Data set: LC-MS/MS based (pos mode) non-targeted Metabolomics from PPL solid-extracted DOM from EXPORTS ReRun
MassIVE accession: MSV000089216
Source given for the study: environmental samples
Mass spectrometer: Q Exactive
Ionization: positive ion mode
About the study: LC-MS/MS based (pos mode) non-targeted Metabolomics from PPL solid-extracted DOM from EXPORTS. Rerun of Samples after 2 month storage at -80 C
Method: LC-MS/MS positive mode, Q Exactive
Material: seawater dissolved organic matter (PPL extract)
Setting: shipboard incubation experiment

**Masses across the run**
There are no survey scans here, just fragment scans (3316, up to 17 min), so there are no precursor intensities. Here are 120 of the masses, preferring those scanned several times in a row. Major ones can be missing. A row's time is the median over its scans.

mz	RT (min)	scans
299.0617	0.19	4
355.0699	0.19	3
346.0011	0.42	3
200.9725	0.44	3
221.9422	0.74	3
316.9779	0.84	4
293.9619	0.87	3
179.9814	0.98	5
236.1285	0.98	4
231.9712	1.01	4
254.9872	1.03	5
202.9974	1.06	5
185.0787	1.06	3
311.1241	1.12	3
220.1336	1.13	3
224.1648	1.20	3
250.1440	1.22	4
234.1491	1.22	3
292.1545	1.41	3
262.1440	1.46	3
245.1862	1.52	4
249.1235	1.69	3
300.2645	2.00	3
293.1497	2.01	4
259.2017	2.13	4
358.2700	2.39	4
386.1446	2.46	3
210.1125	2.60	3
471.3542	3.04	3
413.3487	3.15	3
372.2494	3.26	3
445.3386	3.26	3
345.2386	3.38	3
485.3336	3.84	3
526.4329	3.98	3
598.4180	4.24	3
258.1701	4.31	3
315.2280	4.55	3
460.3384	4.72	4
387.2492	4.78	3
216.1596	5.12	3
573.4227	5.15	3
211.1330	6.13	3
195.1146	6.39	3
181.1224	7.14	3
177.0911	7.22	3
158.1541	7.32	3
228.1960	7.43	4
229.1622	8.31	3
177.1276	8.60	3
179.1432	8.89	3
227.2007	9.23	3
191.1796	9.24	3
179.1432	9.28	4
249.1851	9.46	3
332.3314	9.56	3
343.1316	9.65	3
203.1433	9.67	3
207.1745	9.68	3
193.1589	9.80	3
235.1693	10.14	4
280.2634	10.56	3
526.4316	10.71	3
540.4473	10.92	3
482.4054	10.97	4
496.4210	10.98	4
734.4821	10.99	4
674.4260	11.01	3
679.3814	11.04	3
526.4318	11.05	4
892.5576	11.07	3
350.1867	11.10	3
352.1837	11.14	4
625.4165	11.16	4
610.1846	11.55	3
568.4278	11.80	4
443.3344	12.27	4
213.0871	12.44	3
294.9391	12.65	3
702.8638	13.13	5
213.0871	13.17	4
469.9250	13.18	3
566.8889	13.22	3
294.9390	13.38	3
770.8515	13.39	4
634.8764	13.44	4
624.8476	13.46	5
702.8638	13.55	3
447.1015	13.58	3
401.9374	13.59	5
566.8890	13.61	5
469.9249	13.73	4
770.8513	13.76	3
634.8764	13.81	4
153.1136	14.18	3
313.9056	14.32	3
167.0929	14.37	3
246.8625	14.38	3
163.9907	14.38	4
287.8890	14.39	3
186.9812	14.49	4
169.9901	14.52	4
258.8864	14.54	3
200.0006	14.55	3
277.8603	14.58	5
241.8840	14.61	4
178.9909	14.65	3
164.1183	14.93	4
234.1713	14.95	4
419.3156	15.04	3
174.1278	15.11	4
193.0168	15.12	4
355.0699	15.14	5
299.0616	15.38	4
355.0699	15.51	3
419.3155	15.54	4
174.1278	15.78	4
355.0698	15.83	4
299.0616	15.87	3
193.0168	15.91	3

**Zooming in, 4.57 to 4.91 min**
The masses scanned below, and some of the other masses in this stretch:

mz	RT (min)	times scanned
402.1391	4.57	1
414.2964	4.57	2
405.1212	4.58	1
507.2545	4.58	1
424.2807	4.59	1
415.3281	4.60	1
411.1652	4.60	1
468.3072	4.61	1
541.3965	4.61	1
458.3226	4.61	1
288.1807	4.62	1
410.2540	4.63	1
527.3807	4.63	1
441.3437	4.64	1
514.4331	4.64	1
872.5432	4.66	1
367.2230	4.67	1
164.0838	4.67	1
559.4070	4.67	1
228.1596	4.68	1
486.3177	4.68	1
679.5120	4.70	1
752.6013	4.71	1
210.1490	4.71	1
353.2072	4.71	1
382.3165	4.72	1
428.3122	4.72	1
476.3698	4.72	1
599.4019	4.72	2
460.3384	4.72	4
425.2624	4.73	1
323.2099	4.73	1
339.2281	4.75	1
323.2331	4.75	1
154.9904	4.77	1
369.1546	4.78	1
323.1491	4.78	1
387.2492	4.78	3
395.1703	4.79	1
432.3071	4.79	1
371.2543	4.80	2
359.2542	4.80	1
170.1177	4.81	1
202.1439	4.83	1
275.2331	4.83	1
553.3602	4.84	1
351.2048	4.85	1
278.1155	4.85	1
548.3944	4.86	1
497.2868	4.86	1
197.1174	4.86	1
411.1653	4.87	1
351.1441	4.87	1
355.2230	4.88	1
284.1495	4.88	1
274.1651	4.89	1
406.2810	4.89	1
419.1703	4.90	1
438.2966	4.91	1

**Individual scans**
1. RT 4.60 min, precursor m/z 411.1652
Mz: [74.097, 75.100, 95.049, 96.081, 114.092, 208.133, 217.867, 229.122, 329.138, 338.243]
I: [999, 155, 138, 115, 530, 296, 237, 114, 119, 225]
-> Composition C20H27O9+; not identified further. This scan alone may not settle the call. Much of the strong signal is not assigned to this ion.

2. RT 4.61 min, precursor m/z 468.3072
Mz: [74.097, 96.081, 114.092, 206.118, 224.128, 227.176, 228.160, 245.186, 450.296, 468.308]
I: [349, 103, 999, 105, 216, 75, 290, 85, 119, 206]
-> Composition C24H42N3O6+; not identified further. May be an in-source fragment.
Peak formulas, by exact mass:
- 468.308 = C24H42N3O6+ precursor
- 228.160 = C12H22NO3+
- 227.176 = C12H23N2O2+
- 224.128 = C12H18NO3+
- 206.118 = C12H16NO2+
- 114.092 = C6H12NO+
- 96.081 = C6H10N+
- 74.097 = C4H12N+

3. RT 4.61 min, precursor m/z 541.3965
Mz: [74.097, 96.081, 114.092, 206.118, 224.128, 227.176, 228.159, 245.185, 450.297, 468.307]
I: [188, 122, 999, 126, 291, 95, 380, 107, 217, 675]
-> Ion formula probably C28H53N4O6+. Another ion of the same compound would help confirm this.
Peak formulas, by exact mass:
- 468.307 = C24H42N3O6+ (C4H11N lost)
- 228.159 = C12H22NO3+
- 227.176 = C12H23N2O2+
- 224.128 = C12H18NO3+
- 206.118 = C12H16NO2+
- 114.092 = C6H12NO+
- 96.081 = C6H10N+
- 74.097 = C4H12N+

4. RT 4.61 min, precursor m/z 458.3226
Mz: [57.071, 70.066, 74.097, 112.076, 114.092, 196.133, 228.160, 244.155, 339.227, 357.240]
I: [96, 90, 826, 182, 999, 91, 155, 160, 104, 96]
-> Likely formula C23H43N3O6 ([M+H]+, ion C23H44N3O6+).
Peak formulas, by exact mass:
- 357.240 = C18H33N2O5+
- 244.155 = C12H22NO4+
- 228.160 = C12H22NO3+
- 196.133 = C11H18NO2+
- 114.092 = C6H12NO+
- 112.076 = C6H10NO+
- 74.097 = C4H12N+
- 70.066 = C4H8N+
- 57.071 = C4H9+

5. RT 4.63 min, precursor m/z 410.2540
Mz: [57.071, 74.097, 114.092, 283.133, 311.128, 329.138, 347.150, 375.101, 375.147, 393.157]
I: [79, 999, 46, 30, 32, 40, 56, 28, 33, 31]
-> Candidate ion formulas, none certain: C22H36NO6+ 0.65. Small ions: 74.097 C4H12N+, 57.071 C4H9+.

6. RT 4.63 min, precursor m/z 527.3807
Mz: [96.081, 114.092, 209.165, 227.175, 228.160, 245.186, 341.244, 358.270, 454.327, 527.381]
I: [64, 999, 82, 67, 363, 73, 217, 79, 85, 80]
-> Likely formula C27H50N4O6 ([M+H]+, ion C27H51N4O6+). Likely class: Fatty Acyls.
Peak formulas, by exact mass:
- 527.381 = C27H51N4O6+ precursor
- 358.270 = C18H36N3O4+
- 341.244 = C18H33N2O4+
- 245.186 = C12H25N2O3+
- 228.160 = C12H22NO3+
- 227.175 = C12H23N2O2+
- 209.165 = C12H21N2O+
- 114.092 = C6H12NO+
- 96.081 = C6H10N+
Possible structures for C27H50N4O6 [M+H]+ (probability):
- 0.22 CCC(=O)NCCCCCC(=O)NCCCCCC(=O)NCCCCCC(=O)NCCCCCC(=O)O (in silico)
- 0.78 none of these

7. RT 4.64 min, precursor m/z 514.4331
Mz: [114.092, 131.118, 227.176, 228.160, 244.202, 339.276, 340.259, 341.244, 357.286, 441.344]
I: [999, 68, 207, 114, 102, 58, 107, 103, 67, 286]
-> Candidate ion formulas, none certain: C27H56N5O4+ 0.08. Small ions: 131.118 C6H15N2O+, 114.092 C6H12NO+.

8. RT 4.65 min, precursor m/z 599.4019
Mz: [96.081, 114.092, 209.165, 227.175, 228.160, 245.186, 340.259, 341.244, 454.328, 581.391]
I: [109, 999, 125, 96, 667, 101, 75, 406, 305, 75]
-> [M+H]+ of C30H54N4O8; best candidate, uncertain: O=C(O)CCCCCNC(=O)CCCCCNC(=O)CCCCCNC(=O)CCCCCNC(=O)CCCCC(=O)O. Likely class: Fatty Acyls.
Peak formulas, by exact mass:
- 581.391 = C30H53N4O7+ (H2O lost)
- 454.328 = C24H44N3O5+
- 341.244 = C18H33N2O4+
- 245.186 = C12H25N2O3+
- 228.160 = C12H22NO3+
- 227.175 = C12H23N2O2+
- 209.165 = C12H21N2O+
- 114.092 = C6H12NO+
- 96.081 = C6H10N+
Possible structures for C30H54N4O8 [M+H]+ (probability):
- 0.52 O=C(O)CCCCCNC(=O)CCCCCNC(=O)CCCCCNC(=O)CCCCCNC(=O)CCCCC(=O)O
- 0.48 none of these

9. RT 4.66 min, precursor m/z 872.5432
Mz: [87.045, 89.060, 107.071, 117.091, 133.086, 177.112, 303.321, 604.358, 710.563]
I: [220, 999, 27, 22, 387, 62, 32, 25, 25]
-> Likely OCCOCCOCCOCCOCCOCCOCCOCCOCCOCCOCCOCCOCCOCCOCCOCCOCCOCCOCCO (C38H78O20, [M+NH4]+). Likely class: Organooxygen compounds.
Peak formulas, by exact mass:
- 177.112 = C8H17O4+ (*CCOCCOCCOCCO)
- 133.086 = C6H13O3+ (*CCOCCOCCO)
- 89.060 = C4H9O2+ (*CCOCCO)
- 87.045 = C4H7O2+
Possible structures for C38H78O20 [M+NH4]+ (probability):
- 0.73 OCCOCCOCCOCCOCCOCCOCCOCCOCCOCCOCCOCCOCCOCCOCCOCCOCCOCCOCCO
- 0.27 none of these

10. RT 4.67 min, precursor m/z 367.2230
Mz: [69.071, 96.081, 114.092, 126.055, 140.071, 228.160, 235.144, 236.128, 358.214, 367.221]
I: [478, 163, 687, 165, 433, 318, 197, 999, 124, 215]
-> Ion formula probably C19H31N2O5+. Another ion of the same compound would help confirm this.
Peak formulas, by exact mass:
- 367.221 = C19H31N2O5+ precursor
- 236.128 = C13H18NO3+
- 235.144 = C13H19N2O2+
- 228.160 = C12H22NO3+
- 140.071 = C7H10NO2+
- 126.055 = C6H8NO2+
- 114.092 = C6H12NO+
- 96.081 = C6H10N+
- 69.071 = C5H9+

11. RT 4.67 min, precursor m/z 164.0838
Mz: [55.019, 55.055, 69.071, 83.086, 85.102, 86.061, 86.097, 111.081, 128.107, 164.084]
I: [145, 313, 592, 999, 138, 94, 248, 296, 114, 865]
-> Losses from the precursor: HCl to 128.107. Small ions: 128.107 C7H14NO+, 111.081 C7H11O+, 86.097 C5H12N+, 86.061 C4H8NO+, 85.102 C6H13+, 83.086 C6H11+, 69.071 C5H9+.

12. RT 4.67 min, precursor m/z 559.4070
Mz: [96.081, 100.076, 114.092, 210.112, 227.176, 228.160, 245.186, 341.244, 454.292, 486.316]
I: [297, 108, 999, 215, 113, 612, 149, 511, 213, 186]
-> Likely formula C28H51N3O7 ([M+NH4]+, ion C28H55N4O7+).
Peak formulas, by exact mass:
- 341.244 = C18H33N2O4+
- 245.186 = C12H25N2O3+
- 228.160 = C12H22NO3+
- 227.176 = C12H23N2O2+
- 210.112 = C11H16NO3+
- 114.092 = C6H12NO+
- 100.076 = C5H10NO+
- 96.081 = C6H10N+

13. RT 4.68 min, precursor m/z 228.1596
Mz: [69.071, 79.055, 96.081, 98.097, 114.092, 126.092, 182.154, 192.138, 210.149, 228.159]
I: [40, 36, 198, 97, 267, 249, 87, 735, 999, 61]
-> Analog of swainsonine (OC1CN2CCCC(O)C2C1O); mass difference +54.0470, +C4H6. Ion C12H22NO3+, neutral C12H21NO3. The scaffold is a hypothesis.
Peak formulas, by exact mass:
- 228.159 = C12H22NO3+ precursor
- 210.149 = C12H20NO2+ (H2O lost)
- 192.138 = C12H18NO+ (2 H2O lost)
- 182.154 = C11H20NO+ (CH2O2 lost)
- 114.092 = C6H12NO+
- 96.081 = C6H10N+
- 79.055 = C6H7+
- 69.071 = C5H9+

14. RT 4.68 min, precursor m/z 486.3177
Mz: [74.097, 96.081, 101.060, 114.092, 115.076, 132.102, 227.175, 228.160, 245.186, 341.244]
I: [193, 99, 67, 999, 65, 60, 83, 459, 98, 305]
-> Composition C24H44N3O7+; not identified further. May be an in-source fragment.
Peak formulas, by exact mass:
- 341.244 = C18H33N2O4+
- 245.186 = C12H25N2O3+
- 228.160 = C12H22NO3+
- 227.175 = C12H23N2O2+
- 132.102 = C6H14NO2+
- 115.076 = C6H11O2+
- 114.092 = C6H12NO+
- 101.060 = C5H9O2+
- 96.081 = C6H10N+
- 74.097 = C4H12N+

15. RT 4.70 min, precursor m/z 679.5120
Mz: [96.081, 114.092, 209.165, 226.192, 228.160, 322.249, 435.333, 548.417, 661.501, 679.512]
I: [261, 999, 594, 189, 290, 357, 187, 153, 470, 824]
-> Composition C36H67N6O6+; not identified further.
Peak formulas, by exact mass:
- 679.512 = C36H67N6O6+ precursor
- 661.501 = C36H65N6O5+ (H2O lost)
- 548.417 = C30H54N5O4+
- 435.333 = C24H43N4O3+
- 228.160 = C12H22NO3+
- 226.192 = C12H24N3O+
- 209.165 = C12H21N2O+
- 114.092 = C6H12NO+
- 96.081 = C6H10N+

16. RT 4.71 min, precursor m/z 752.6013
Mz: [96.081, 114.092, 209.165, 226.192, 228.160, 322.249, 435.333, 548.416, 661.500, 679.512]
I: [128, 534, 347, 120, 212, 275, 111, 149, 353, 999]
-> Small ions: 114.092 C6H12NO+, 96.081 C6H10N+.

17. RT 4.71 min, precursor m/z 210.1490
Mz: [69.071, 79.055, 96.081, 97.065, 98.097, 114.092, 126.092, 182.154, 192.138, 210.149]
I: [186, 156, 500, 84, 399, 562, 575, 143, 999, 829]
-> Composition C12H20NO2+; not identified further. May be an in-source fragment.
Peak formulas, by exact mass:
- 210.149 = C12H20NO2+ precursor
- 192.138 = C12H18NO+ (H2O lost)
- 182.154 = C11H20NO+ (CO lost)
- 126.092 = C7H12NO+ (C5H8O lost)
- 114.092 = C6H12NO+ (C6H8O lost)
- 98.097 = C6H12N+
- 97.065 = C6H9O+
- 96.081 = C6H10N+
- 79.055 = C6H7+
- 69.071 = C5H9+

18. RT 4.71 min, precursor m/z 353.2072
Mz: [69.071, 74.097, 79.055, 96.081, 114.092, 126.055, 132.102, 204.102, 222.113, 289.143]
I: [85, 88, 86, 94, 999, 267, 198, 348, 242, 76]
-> Candidate ion formulas, none certain: C18H29N2O5+ 0.65. The first would be C18H28N2O5 as [M+H]+. Under C18H29N2O5+: peaks explained: 222.113 C12H16NO3+, 204.102 C12H14NO2+, 132.102 C6H14NO2+, 126.055 C6H8NO2+, 114.092 C6H12NO+, 96.081 C6H10N+, 79.055 C6H7+, 74.097 C4H12N+, 69.071 C5H9+.

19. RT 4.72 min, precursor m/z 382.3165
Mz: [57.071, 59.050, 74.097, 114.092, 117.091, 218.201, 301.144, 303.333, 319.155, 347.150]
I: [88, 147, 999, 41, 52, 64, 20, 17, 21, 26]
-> Small ions: 117.091 C6H13O2+, 74.097 C4H12N+.

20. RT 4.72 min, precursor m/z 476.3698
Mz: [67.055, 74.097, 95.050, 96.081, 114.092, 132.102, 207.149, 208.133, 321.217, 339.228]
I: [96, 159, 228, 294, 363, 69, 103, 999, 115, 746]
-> Candidate ion formulas, none certain: C24H50N3O6+ 0.30. Small ions: 132.102 C6H14NO2+, 114.092 C6H12NO+, 96.081 C6H10N+, 95.050 C6H7O+, 74.097 C4H12N+, 67.055 C5H7+.

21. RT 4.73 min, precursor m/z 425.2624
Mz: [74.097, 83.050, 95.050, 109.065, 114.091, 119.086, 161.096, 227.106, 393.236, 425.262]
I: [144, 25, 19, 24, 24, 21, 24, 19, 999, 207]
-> Ion formula probably C20H38N2NaO6+. Another ion of the same compound would help confirm this.

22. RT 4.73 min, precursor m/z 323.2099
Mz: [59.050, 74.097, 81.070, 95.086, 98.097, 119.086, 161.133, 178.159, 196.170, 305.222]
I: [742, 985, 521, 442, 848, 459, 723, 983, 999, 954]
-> Small ions: 161.133 C12H17+, 119.086 C9H11+, 98.097 C6H12N+, 95.086 C7H11+, 81.070 C6H9+, 74.097 C4H12N+, 59.050 C3H7O+.

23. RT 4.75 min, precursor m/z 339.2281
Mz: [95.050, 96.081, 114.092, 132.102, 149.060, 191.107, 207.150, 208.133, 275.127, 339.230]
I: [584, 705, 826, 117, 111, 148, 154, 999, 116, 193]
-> Composition C18H31N2O4+; not identified further.
Peak formulas, by exact mass:
- 339.230 = C18H31N2O4+ precursor
- 208.133 = C12H18NO2+
- 207.150 = C12H19N2O+
- 191.107 = C12H15O2+
- 149.060 = C9H9O2+
- 132.102 = C6H14NO2+
- 114.092 = C6H12NO+
- 96.081 = C6H10N+
- 95.050 = C6H7O+

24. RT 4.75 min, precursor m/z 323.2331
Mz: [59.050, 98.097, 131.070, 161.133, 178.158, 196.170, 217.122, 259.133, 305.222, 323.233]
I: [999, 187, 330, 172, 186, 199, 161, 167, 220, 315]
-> Small ions: 161.133 C12H17+, 131.070 C6H11O3+, 98.097 C6H12N+.

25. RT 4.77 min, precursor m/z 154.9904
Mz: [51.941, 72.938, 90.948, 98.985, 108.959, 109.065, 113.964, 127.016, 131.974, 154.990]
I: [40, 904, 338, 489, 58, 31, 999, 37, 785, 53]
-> Reads as inorganic or metal-containing ion.

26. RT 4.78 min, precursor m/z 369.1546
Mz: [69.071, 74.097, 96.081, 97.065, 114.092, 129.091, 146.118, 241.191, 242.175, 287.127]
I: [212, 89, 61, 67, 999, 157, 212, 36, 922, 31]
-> Composition C18H25O8+; not identified further. This scan alone may not settle the call. Much of the strong signal is not assigned to this ion.

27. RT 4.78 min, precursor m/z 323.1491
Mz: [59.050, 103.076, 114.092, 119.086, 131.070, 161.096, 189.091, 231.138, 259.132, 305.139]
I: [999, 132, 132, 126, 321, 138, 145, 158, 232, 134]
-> Likely formula C17H22O6 ([M+H]+, ion C17H23O6+).
Peak formulas, by exact mass:
- 305.139 = C17H21O5+ (H2O lost)
- 231.138 = C15H19O2+ (C2H4O4 lost)
- 189.091 = C12H13O2+
- 161.096 = C11H13O+
- 131.070 = C6H11O3+
- 119.086 = C9H11+
- 103.076 = C5H11O2+
- 59.050 = C3H7O+

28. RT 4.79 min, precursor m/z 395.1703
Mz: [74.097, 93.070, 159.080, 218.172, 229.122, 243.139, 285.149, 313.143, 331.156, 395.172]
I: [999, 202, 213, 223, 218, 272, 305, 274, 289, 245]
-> Likely formula C20H26O8 ([M+H]+, ion C20H27O8+).
Peak formulas, by exact mass:
- 395.172 = C20H27O8+ precursor
- 331.156 = C19H23O5+ (CH2O2 + H2O lost)
- 285.149 = C18H21O3+
- 243.139 = C16H19O2+
- 229.122 = C15H17O2+
- 159.080 = C11H11O+
- 93.070 = C7H9+
Possible structures for C20H26O8 [M+H]+ (probability):
- 0.10 Glaucarubolone, CC1=CC(=O)C(O)C2(C)C1CC1OC(=O)C(O)C3C(C)C(O)C4(O)OCC13C42
- 0.04 CC1COC2CC34C5CC(C(C)(C)C)C36C(OC(=O)C6O)OC4(C(=O)O5)C12O
- 0.03 Samaderine E, CC1=CC(=O)C(O)C2(C)C1CC1OC(=O)CC3(O)C4(C)OCC13C2C(O)C4O
- 0.83 none of these

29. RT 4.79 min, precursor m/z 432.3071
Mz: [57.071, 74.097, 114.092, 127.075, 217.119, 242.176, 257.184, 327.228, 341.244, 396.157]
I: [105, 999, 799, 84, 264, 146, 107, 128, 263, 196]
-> Ion formula probably C21H42N3O6+. This scan alone may not settle the call.
Peak formulas, by exact mass:
- 341.244 = C18H33N2O4+ (C3H9NO2 lost)
- 327.228 = C17H31N2O4+
- 242.176 = C13H24NO3+
- 217.119 = C9H17N2O4+
- 127.075 = C7H11O2+
- 114.092 = C6H12NO+
- 74.097 = C4H12N+
- 57.071 = C4H9+

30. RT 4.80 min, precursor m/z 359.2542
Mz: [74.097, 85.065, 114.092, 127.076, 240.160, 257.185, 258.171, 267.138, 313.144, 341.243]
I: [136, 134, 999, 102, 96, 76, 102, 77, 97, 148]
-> Likely formula C18H34N2O5 ([M+H]+, ion C18H35N2O5+). Likely class: Fatty Acyls.
Peak formulas, by exact mass:
- 258.171 = C13H24NO4+
- 240.160 = C13H22NO3+
- 127.076 = C7H11O2+
- 114.092 = C6H12NO+
- 85.065 = C5H9O+
- 74.097 = C4H12N+

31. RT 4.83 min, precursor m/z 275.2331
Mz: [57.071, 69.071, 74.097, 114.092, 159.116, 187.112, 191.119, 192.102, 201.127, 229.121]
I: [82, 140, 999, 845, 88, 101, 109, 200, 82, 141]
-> Candidate ion formulas, none certain: C14H31N2O3+ 0.33. Small ions: 114.092 C6H12NO+, 74.097 C4H12N+, 69.071 C5H9+.

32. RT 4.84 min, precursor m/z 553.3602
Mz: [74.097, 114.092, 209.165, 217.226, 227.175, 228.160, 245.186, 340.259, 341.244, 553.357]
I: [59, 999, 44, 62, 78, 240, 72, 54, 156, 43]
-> Small ions: 114.092 C6H12NO+, 74.097 C4H12N+.

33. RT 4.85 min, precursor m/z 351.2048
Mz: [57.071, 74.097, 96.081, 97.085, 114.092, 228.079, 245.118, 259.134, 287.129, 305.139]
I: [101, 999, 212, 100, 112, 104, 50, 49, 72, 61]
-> Small ions: 114.092 C6H12NO+, 96.081 C6H10N+, 74.097 C4H12N+.

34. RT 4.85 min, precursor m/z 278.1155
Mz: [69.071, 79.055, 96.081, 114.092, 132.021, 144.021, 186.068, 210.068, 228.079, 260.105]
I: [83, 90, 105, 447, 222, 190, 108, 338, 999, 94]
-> Best formula C11H20NO5P as [M+H]+; not identified further.
Peak formulas, by exact mass:
- 260.105 = C11H19NO4P+ (H2O lost)
- 228.079 = C10H15NO3P+
- 114.092 = C6H12NO+
- 96.081 = C6H10N+
- 79.055 = C6H7+
- 69.071 = C5H9+

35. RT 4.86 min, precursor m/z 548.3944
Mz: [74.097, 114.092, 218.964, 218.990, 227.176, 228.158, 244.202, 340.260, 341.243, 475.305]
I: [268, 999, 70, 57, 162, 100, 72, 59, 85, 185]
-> Small ions: 114.092 C6H12NO+, 74.097 C4H12N+.

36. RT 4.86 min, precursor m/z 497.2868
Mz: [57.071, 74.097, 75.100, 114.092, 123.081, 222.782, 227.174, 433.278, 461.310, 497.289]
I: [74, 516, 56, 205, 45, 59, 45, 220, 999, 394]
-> Small ions: 114.092 C6H12NO+, 74.097 C4H12N+.

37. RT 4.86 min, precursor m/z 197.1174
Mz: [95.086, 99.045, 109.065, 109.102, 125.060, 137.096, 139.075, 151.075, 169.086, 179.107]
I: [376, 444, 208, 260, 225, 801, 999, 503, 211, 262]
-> Composition C11H17O3+; not identified further.
Peak formulas, by exact mass:
- 179.107 = C11H15O2+ (H2O lost)
- 169.086 = C9H13O3+ (C2H4 lost)
- 151.075 = C9H11O2+ (C2H6O lost)
- 139.075 = C8H11O2+ (C3H6O lost)
- 137.096 = C9H13O+ (C2H4O2 lost)
- 125.060 = C7H9O2+ (C4H8O lost)
- 109.102 = C8H13+ (C3H4O3 lost)
- 109.065 = C7H9O+ (C4H8O2 lost)
- 99.045 = C5H7O2+ (C6H10O lost)
- 95.086 = C7H11+

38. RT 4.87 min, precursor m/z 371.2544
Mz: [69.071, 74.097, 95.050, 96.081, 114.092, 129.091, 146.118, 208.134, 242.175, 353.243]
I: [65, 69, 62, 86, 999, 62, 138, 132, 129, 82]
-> Likely formula C19H34N2O5 ([M+H]+, ion C19H35N2O5+). Likely class: Fatty Acyls.
Peak formulas, by exact mass:
- 242.175 = C13H24NO3+
- 208.134 = C12H18NO2+
- 146.118 = C7H16NO2+
- 129.091 = C7H13O2+
- 114.092 = C6H12NO+
- 96.081 = C6H10N+
- 95.050 = C6H7O+
- 74.097 = C4H12N+
- 69.071 = C5H9+

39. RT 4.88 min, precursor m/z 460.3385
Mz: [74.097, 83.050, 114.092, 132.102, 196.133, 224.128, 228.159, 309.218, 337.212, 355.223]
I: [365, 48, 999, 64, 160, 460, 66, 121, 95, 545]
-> Likely formula C23H42N2O6 ([M+NH4]+, ion C23H46N3O6+). This scan alone may not settle the call.
Peak formulas, by exact mass:
- 228.159 = C12H22NO3+
- 224.128 = C12H18NO3+
- 196.133 = C11H18NO2+
- 132.102 = C6H14NO2+
- 114.092 = C6H12NO+
- 83.050 = C5H7O+
- 74.097 = C4H12N+

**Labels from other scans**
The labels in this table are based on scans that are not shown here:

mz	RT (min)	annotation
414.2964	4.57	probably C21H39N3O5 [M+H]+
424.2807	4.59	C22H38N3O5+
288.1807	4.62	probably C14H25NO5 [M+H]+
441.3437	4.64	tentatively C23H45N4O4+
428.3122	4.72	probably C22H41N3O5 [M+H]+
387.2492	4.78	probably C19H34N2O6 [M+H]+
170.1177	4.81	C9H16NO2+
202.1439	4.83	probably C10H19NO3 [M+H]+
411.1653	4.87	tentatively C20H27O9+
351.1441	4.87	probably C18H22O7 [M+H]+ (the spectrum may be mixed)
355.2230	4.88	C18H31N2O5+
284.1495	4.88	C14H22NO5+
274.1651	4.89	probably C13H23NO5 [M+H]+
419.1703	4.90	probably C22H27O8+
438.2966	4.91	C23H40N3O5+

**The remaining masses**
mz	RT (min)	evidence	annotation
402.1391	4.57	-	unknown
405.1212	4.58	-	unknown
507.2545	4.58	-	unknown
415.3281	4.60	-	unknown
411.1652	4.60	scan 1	probably C20H27O9+ (the spectrum may be mixed)
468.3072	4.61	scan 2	C24H42N3O6+
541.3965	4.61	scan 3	tentatively C28H53N4O6+
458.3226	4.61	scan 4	probably C23H43N3O6 [M+H]+
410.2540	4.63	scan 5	unknown
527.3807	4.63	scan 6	probably C27H50N4O6 [M+H]+
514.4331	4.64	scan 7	unknown
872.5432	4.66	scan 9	likely OCCOCCOCCOCCOCCOCCOCCOCCOCCOCCOCCOCCOCCOCCOCCOCCOCCOCCOCCO, C38H78O20 [M+NH4]+, usually a lab contaminant
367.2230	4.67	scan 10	tentatively C19H31N2O5+
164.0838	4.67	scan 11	unknown
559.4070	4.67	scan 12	probably C28H51N3O7 [M+NH4]+
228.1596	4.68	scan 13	C12H22NO3+
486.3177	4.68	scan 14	C24H44N3O7+
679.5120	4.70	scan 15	C36H67N6O6+
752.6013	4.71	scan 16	unknown
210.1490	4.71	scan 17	C12H20NO2+
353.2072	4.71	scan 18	unknown
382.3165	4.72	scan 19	unknown
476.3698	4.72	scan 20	unknown
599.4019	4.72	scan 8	tentatively O=C(O)CCCCCNC(=O)CCCCCNC(=O)CCCCCNC(=O)CCCCCNC(=O)CCCCC(=O)O, C30H54N4O8 [M+H]+, usually a lab contaminant
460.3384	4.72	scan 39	probably C23H42N2O6 [M+NH4]+
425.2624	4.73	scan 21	tentatively C20H38N2NaO6+
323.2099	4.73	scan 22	unknown
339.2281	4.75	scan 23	C18H31N2O4+
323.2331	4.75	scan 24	unknown
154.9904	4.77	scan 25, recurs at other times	probably an inorganic or metal-containing ion (perhaps background, or a peak's tail)
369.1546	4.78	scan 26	probably C18H25O8+ (the spectrum may be mixed)
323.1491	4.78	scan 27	probably C17H22O6 [M+H]+
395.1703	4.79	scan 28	probably C20H26O8 [M+H]+
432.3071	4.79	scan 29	tentatively C21H42N3O6+
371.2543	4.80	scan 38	probably C19H34N2O5 [M+H]+
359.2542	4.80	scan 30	probably C18H34N2O5 [M+H]+
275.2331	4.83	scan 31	unknown
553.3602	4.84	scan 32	unknown
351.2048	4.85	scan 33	unknown
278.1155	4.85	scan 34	probably C11H20NO5P [M+H]+
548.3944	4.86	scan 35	unknown
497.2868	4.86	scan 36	unknown
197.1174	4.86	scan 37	C11H17O3+
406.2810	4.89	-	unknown